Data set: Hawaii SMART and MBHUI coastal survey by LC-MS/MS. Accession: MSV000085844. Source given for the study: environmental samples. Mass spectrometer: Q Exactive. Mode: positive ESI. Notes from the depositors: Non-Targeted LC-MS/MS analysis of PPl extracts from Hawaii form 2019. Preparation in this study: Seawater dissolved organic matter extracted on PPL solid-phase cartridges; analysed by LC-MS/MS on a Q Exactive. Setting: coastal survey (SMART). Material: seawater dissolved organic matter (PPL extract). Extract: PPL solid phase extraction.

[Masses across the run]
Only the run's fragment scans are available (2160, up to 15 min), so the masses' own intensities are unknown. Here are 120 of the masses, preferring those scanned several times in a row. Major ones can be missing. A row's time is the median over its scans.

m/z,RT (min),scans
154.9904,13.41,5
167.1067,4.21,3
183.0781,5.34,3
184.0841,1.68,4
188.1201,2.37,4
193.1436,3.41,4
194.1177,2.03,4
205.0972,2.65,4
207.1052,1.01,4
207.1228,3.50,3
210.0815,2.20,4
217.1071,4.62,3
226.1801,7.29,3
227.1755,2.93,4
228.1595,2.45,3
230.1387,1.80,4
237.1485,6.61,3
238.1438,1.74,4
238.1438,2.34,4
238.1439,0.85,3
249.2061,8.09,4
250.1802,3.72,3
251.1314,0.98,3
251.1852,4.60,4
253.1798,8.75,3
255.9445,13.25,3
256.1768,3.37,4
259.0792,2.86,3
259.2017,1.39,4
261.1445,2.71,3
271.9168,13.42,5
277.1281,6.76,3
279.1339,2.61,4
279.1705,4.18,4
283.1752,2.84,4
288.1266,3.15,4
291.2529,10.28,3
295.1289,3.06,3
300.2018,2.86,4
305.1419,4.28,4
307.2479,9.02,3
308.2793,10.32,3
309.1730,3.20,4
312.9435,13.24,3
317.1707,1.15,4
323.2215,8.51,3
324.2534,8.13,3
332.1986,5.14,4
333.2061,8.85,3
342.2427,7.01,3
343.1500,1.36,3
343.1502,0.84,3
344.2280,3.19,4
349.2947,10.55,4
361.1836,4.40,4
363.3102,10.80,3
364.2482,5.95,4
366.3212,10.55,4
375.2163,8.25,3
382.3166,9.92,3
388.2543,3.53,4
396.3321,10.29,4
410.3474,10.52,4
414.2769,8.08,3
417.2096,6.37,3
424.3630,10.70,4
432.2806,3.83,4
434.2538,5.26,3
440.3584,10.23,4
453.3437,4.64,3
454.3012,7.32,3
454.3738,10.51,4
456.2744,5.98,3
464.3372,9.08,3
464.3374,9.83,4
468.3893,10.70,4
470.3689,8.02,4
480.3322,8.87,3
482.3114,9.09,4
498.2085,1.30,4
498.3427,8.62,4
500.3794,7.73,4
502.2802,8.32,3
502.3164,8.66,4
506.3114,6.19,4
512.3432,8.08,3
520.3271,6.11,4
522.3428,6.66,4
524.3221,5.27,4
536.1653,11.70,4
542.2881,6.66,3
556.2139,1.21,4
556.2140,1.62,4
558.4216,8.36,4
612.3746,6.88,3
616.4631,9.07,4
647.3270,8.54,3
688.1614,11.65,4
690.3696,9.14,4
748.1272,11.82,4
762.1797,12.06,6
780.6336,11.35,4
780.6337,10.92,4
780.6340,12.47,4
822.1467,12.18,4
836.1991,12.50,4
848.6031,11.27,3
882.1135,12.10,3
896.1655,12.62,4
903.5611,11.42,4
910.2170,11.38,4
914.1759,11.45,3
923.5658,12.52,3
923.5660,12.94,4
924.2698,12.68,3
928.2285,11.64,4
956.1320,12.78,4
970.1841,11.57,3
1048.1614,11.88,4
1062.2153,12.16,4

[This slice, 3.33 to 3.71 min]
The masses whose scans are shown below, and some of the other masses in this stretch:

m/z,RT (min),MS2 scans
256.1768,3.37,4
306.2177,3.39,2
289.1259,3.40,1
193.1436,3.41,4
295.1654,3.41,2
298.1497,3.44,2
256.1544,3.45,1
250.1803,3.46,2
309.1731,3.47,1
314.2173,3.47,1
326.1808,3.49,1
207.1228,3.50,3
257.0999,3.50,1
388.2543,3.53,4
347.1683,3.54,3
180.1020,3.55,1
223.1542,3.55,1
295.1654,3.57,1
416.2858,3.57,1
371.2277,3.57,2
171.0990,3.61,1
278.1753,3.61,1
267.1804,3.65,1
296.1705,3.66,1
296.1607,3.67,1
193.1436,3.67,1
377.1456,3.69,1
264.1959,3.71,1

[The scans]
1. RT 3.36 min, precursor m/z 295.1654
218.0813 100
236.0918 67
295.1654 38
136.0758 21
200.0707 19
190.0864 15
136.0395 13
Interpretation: Composition C15H23N2O4+; not identified further.
Assigned peaks: 136.0395 C7H6NO2+; 136.0758 C8H10NO+; 190.0864 C11H12NO2+; 200.0707 C12H10NO2+; 218.0813 C12H12NO3+; 236.0918 C12H14NO4+; 295.1654 precursor

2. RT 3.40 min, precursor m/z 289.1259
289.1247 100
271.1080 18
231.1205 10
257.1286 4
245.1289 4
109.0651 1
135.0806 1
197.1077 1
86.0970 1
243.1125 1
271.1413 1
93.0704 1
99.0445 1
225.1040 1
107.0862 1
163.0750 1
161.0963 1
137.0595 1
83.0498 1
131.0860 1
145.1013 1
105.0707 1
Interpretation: Ion formula probably C11H22NaO7+. Another ion of the same compound would help confirm this.

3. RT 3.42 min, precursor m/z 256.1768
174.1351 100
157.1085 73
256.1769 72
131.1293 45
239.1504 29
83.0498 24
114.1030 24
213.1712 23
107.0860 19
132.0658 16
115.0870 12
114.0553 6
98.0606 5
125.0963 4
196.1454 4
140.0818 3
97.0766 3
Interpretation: C11H22N5O2+; most likely C11H21N5O2 as [M+H]+. No structure assigned.
Ranked candidates for C11H21N5O2 [M+H]+: CC(C)=CC(=O)NC(=N)NCCCCNC(N)=O (in silico), p=0.19; other, p=0.81
Assigned peaks: 83.0498 C5H7O+; 98.0606 C5H8NO+; 107.0860 C8H11+; 114.0553 C5H8NO2+; 114.1030 C5H12N3+; 115.0870 C5H11N2O+; 125.0963 C8H13O+; 131.1293 C5H15N4+; 157.1085 C6H13N4O+; 174.1351 C6H16N5O+; 196.1454 C10H18N3O+; 213.1712 C10H21N4O+; 239.1504 C11H19N4O2+; 256.1769 precursor

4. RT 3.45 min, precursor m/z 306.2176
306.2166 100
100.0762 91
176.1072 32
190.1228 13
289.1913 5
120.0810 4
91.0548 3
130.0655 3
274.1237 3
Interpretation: C17H28N3O2+; most likely C17H27N3O2 as [M+H]+. No structure assigned. Likely class: Benzene and substituted derivatives.
Assigned peaks: 100.0762 C5H10NO+; 120.0810 C8H10N+; 176.1072 C11H14NO+; 190.1228 C12H16NO+; 289.1913 C17H25N2O2+; 306.2166 precursor

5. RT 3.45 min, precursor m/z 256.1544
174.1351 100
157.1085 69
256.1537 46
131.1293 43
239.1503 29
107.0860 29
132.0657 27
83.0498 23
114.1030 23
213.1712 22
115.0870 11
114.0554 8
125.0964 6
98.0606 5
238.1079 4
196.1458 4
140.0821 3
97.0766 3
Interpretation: Small ions: 132.0657 C5H10NO3+, 131.1293 C5H15N4+, 125.0964 C8H13O+, 114.1030 C5H12N3+, 114.0554 C5H8NO2+, 107.0860 C8H11+, 83.0498 C5H7O+.

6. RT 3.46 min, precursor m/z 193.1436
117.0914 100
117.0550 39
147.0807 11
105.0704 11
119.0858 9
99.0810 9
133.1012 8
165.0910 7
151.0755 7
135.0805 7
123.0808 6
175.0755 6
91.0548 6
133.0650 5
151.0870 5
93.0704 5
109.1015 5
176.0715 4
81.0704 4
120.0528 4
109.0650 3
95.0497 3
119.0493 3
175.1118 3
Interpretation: C9H21O4+; most likely C9H20O4 as [M+H]+. No structure assigned.
Assigned peaks: 81.0704 C6H9+; 91.0548 C7H7+; 93.0704 C7H9+; 99.0810 C6H11O+; 105.0704 C8H9+; 109.1015 C8H13+; 117.0914 C6H13O2+; 123.0808 C8H11O+

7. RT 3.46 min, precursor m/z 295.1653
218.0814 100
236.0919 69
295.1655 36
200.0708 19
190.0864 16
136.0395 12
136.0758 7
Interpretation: Composition C15H23N2O4+; not identified further.
Assigned peaks: 136.0395 C7H6NO2+; 136.0758 C8H10NO+; 190.0864 C11H12NO2+; 200.0708 C12H10NO2+; 218.0814 C12H12NO3+; 236.0919 C12H14NO4+; 295.1655 precursor

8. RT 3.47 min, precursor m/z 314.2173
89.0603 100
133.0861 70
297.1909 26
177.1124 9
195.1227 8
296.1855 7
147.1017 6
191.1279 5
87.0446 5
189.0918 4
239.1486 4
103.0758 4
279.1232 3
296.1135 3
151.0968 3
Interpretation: C13H32NO7+; most likely C13H28O7 as [M+NH4]+. No structure assigned.
Assigned peaks: 87.0446 C4H7O2+; 89.0603 C4H9O2+; 133.0861 C6H13O3+; 147.1017 C7H15O3+; 195.1227 C8H19O5+; 297.1909 C13H29O7+

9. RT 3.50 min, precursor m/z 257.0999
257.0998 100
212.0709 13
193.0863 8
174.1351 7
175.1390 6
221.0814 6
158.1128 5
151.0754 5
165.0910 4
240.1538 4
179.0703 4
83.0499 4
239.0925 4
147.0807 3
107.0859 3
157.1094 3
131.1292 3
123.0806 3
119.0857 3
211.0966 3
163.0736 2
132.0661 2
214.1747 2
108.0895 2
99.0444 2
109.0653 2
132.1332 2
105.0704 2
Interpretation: Composition C10H18NaO6+; not identified further. Another ion of the same compound would help confirm this.

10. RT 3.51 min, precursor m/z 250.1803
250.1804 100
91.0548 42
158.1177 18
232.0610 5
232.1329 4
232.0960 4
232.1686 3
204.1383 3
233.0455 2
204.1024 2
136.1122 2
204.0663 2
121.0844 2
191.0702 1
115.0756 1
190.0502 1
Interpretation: Composition C15H24NO2+; not identified further.
Ranked candidates for C15H23NO2 [M+H]+: 8-(benzylamino)octanoic acid, O=C(O)CCCCCCCNCc1ccccc1, p=0.27; 6-(1-phenylpropan-2-ylamino)hexanoic acid, CC(Cc1ccccc1)NCCCCCC(=O)O, p=0.10; other, p=0.63
Assigned peaks: 91.0548 C7H7+; 158.1177 C8H16NO2+; 204.1383 C13H18NO+; 250.1804 precursor

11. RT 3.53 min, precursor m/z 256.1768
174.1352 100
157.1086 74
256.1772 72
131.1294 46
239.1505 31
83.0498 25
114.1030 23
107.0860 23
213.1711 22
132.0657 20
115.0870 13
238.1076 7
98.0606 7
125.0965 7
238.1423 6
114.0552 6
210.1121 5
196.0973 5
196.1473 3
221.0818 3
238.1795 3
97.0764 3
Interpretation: C11H22N5O2+; most likely C11H21N5O2 as [M+H]+. No structure assigned.
Ranked candidates for C11H21N5O2 [M+H]+: CC(C)=CC(=O)NC(=N)NCCCCNC(N)=O (in silico), p=0.19; other, p=0.81
Assigned peaks: 83.0498 C5H7O+; 98.0606 C5H8NO+; 107.0860 C8H11+; 114.0552 C5H8NO2+; 114.1030 C5H12N3+; 115.0870 C5H11N2O+; 125.0965 C8H13O+; 131.1294 C5H15N4+; 157.1086 C6H13N4O+; 174.1352 C6H16N5O+; 213.1711 C10H21N4O+; 239.1505 C11H19N4O2+; 256.1772 precursor

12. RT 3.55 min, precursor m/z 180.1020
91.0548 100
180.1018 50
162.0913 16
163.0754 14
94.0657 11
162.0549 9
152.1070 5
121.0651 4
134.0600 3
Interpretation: Composition C10H14NO2+; not identified further.
Assigned peaks: 91.0548 C7H7+; 94.0657 C6H8N+; 152.1070 C9H14NO+; 162.0913 C10H12NO+; 163.0754 C10H11O2+; 180.1018 precursor

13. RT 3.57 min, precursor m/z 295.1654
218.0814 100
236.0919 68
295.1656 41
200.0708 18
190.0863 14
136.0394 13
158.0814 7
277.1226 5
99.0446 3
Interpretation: Composition C15H23N2O4+; not identified further.
Assigned peaks: 136.0394 C7H6NO2+; 158.0814 C7H12NO3+; 190.0863 C11H12NO2+; 200.0708 C12H10NO2+; 218.0814 C12H12NO3+; 236.0919 C12H14NO4+; 295.1656 precursor

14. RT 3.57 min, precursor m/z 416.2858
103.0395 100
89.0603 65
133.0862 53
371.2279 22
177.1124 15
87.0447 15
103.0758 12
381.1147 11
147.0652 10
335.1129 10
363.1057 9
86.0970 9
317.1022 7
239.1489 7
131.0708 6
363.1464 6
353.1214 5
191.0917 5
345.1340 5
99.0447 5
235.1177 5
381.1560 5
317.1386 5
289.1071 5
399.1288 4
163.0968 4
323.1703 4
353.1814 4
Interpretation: C18H42NO9+; most likely C18H38O9 as [M+NH4]+. No structure assigned. Likely class: Organooxygen compounds.
Assigned peaks: 87.0447 C4H7O2+; 89.0603 C4H9O2+; 99.0447 C5H7O2+; 103.0395 C4H7O3+; 103.0758 C5H11O2+; 131.0708 C6H11O3+; 133.0862 C6H13O3+; 147.0652 C6H11O4+; 163.0968 C7H15O4+; 177.1124 C8H17O4+; 191.0917 C8H15O5+; 239.1489 C10H23O6+; 371.2279 C16H35O9+

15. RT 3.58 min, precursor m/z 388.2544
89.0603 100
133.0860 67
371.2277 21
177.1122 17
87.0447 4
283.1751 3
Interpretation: C16H34O9, seen as [M+NH4]+; assigned to Octaethylene glycol, OCCOCCOCCOCCOCCOCCOCCOCCO. Likely class: Organooxygen compounds.
Ranked candidates for C16H34O9 [M+NH4]+: Octaethylene glycol, OCCOCCOCCOCCOCCOCCOCCOCCO, p=0.91; other, p=0.09
Assigned peaks: 87.0447 C4H7O2+; 89.0603 C4H9O2+; 133.0860 C6H13O3+; 177.1122 C8H17O4+; 371.2277 C16H35O9+

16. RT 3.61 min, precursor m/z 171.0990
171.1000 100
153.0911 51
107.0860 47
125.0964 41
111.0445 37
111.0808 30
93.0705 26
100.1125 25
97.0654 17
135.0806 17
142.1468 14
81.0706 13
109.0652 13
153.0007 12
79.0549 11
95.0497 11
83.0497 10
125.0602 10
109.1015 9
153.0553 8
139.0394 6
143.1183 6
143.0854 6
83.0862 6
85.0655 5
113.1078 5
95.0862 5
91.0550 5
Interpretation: Ion formula probably C5H11N6O+. This spectrum alone may not be enough to confirm it. Much of the strong signal is not assigned to this ion.

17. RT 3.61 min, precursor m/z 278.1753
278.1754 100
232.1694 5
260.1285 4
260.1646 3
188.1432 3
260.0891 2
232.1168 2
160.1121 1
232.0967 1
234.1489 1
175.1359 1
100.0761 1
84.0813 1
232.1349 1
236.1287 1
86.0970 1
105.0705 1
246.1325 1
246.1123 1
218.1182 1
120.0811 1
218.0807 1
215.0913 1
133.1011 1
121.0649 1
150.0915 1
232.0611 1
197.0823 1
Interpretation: Composition C16H24NO3+; not identified further.
Assigned peaks: 84.0813 C5H10N+; 86.0970 C5H12N+; 100.0761 C5H10NO+; 105.0705 C8H9+; 120.0811 C8H10N+; 121.0649 C8H9O+; 133.1011 C10H13+; 150.0915 C9H12NO+; 160.1121 C11H14N+; 175.1359 C12H17N+•; 188.1432 C13H18N+; 218.1182 C13H16NO2+; 232.1694 C15H22NO+; 234.1489 C14H20NO2+; 236.1287 C13H18NO3+; 260.1646 C16H22NO2+; 278.1754 precursor

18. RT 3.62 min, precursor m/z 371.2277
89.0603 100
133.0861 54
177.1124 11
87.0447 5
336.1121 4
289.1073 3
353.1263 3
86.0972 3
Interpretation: Appears at about the same time as scan 15, and together they fit one molecule, C16H34O9, as [M+NH4]+ there and [M+H]+ here. Tentatively Octaethylene glycol, OCCOCCOCCOCCOCCOCCOCCOCCO (C16H34O9, [M+H]+).
Ranked candidates for C16H34O9 [M+H]+: Octaethylene glycol, OCCOCCOCCOCCOCCOCCOCCOCCO, p=0.64; other, p=0.36
Assigned peaks: 87.0447 C4H7O2+; 89.0603 C4H9O2+; 133.0861 C6H13O3+; 177.1124 C8H17O4+

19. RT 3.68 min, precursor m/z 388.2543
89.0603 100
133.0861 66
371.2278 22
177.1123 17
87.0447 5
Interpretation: C16H34O9, seen as [M+NH4]+; assigned to Octaethylene glycol, OCCOCCOCCOCCOCCOCCOCCOCCO. Likely class: Organooxygen compounds.
Ranked candidates for C16H34O9 [M+NH4]+: Octaethylene glycol, OCCOCCOCCOCCOCCOCCOCCOCCO, p=0.91; other, p=0.09
Assigned peaks: 87.0447 C4H7O2+; 89.0603 C4H9O2+; 133.0861 C6H13O3+; 177.1123 C8H17O4+; 371.2278 C16H35O9+

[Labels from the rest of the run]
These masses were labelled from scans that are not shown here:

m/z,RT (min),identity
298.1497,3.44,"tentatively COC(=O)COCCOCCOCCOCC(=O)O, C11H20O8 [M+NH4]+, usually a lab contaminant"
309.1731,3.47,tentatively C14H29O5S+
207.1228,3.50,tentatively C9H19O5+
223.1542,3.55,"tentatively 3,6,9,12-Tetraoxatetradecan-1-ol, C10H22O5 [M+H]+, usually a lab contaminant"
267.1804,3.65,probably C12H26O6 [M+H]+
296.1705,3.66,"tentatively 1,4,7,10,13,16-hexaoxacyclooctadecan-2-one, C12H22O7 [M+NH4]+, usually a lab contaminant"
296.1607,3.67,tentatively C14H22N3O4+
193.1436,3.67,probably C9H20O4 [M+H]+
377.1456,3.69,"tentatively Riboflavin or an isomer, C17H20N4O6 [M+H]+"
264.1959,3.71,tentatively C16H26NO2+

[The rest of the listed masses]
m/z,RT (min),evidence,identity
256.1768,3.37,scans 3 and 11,probably C11H21N5O2 [M+H]+
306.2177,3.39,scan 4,probably C17H27N3O2 [M+H]+
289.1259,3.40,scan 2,tentatively C11H22NaO7+
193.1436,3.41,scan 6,probably C9H20O4 [M+H]+
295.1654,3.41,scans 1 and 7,C15H23N2O4+
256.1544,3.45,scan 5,not assigned
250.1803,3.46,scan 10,C15H24NO2+
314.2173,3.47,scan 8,probably C13H28O7 [M+NH4]+
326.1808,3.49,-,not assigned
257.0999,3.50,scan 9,probably C10H18NaO6+
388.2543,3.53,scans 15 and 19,"Octaethylene glycol, C16H34O9 [M+NH4]+, usually a lab contaminant"
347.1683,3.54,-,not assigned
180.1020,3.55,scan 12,C10H14NO2+
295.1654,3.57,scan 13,C15H23N2O4+
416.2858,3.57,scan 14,"probably C18H38O9 [M+NH4]+, in a PEG-type series, so probably a contaminant"
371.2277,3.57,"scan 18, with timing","probably [M+H]+ of the molecule that gives 388.2543 (Octaethylene glycol), usually a lab contaminant"
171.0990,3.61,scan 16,tentatively C5H11N6O+ (the spectrum may be mixed)
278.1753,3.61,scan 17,C16H24NO3+

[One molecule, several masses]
- At 3.53 min, 2 masses probably come from one molecule, Octaethylene glycol (C16H34O9), usually a lab contaminant: 388.2543 [M+NH4]+ and 371.2277 [M+H]+.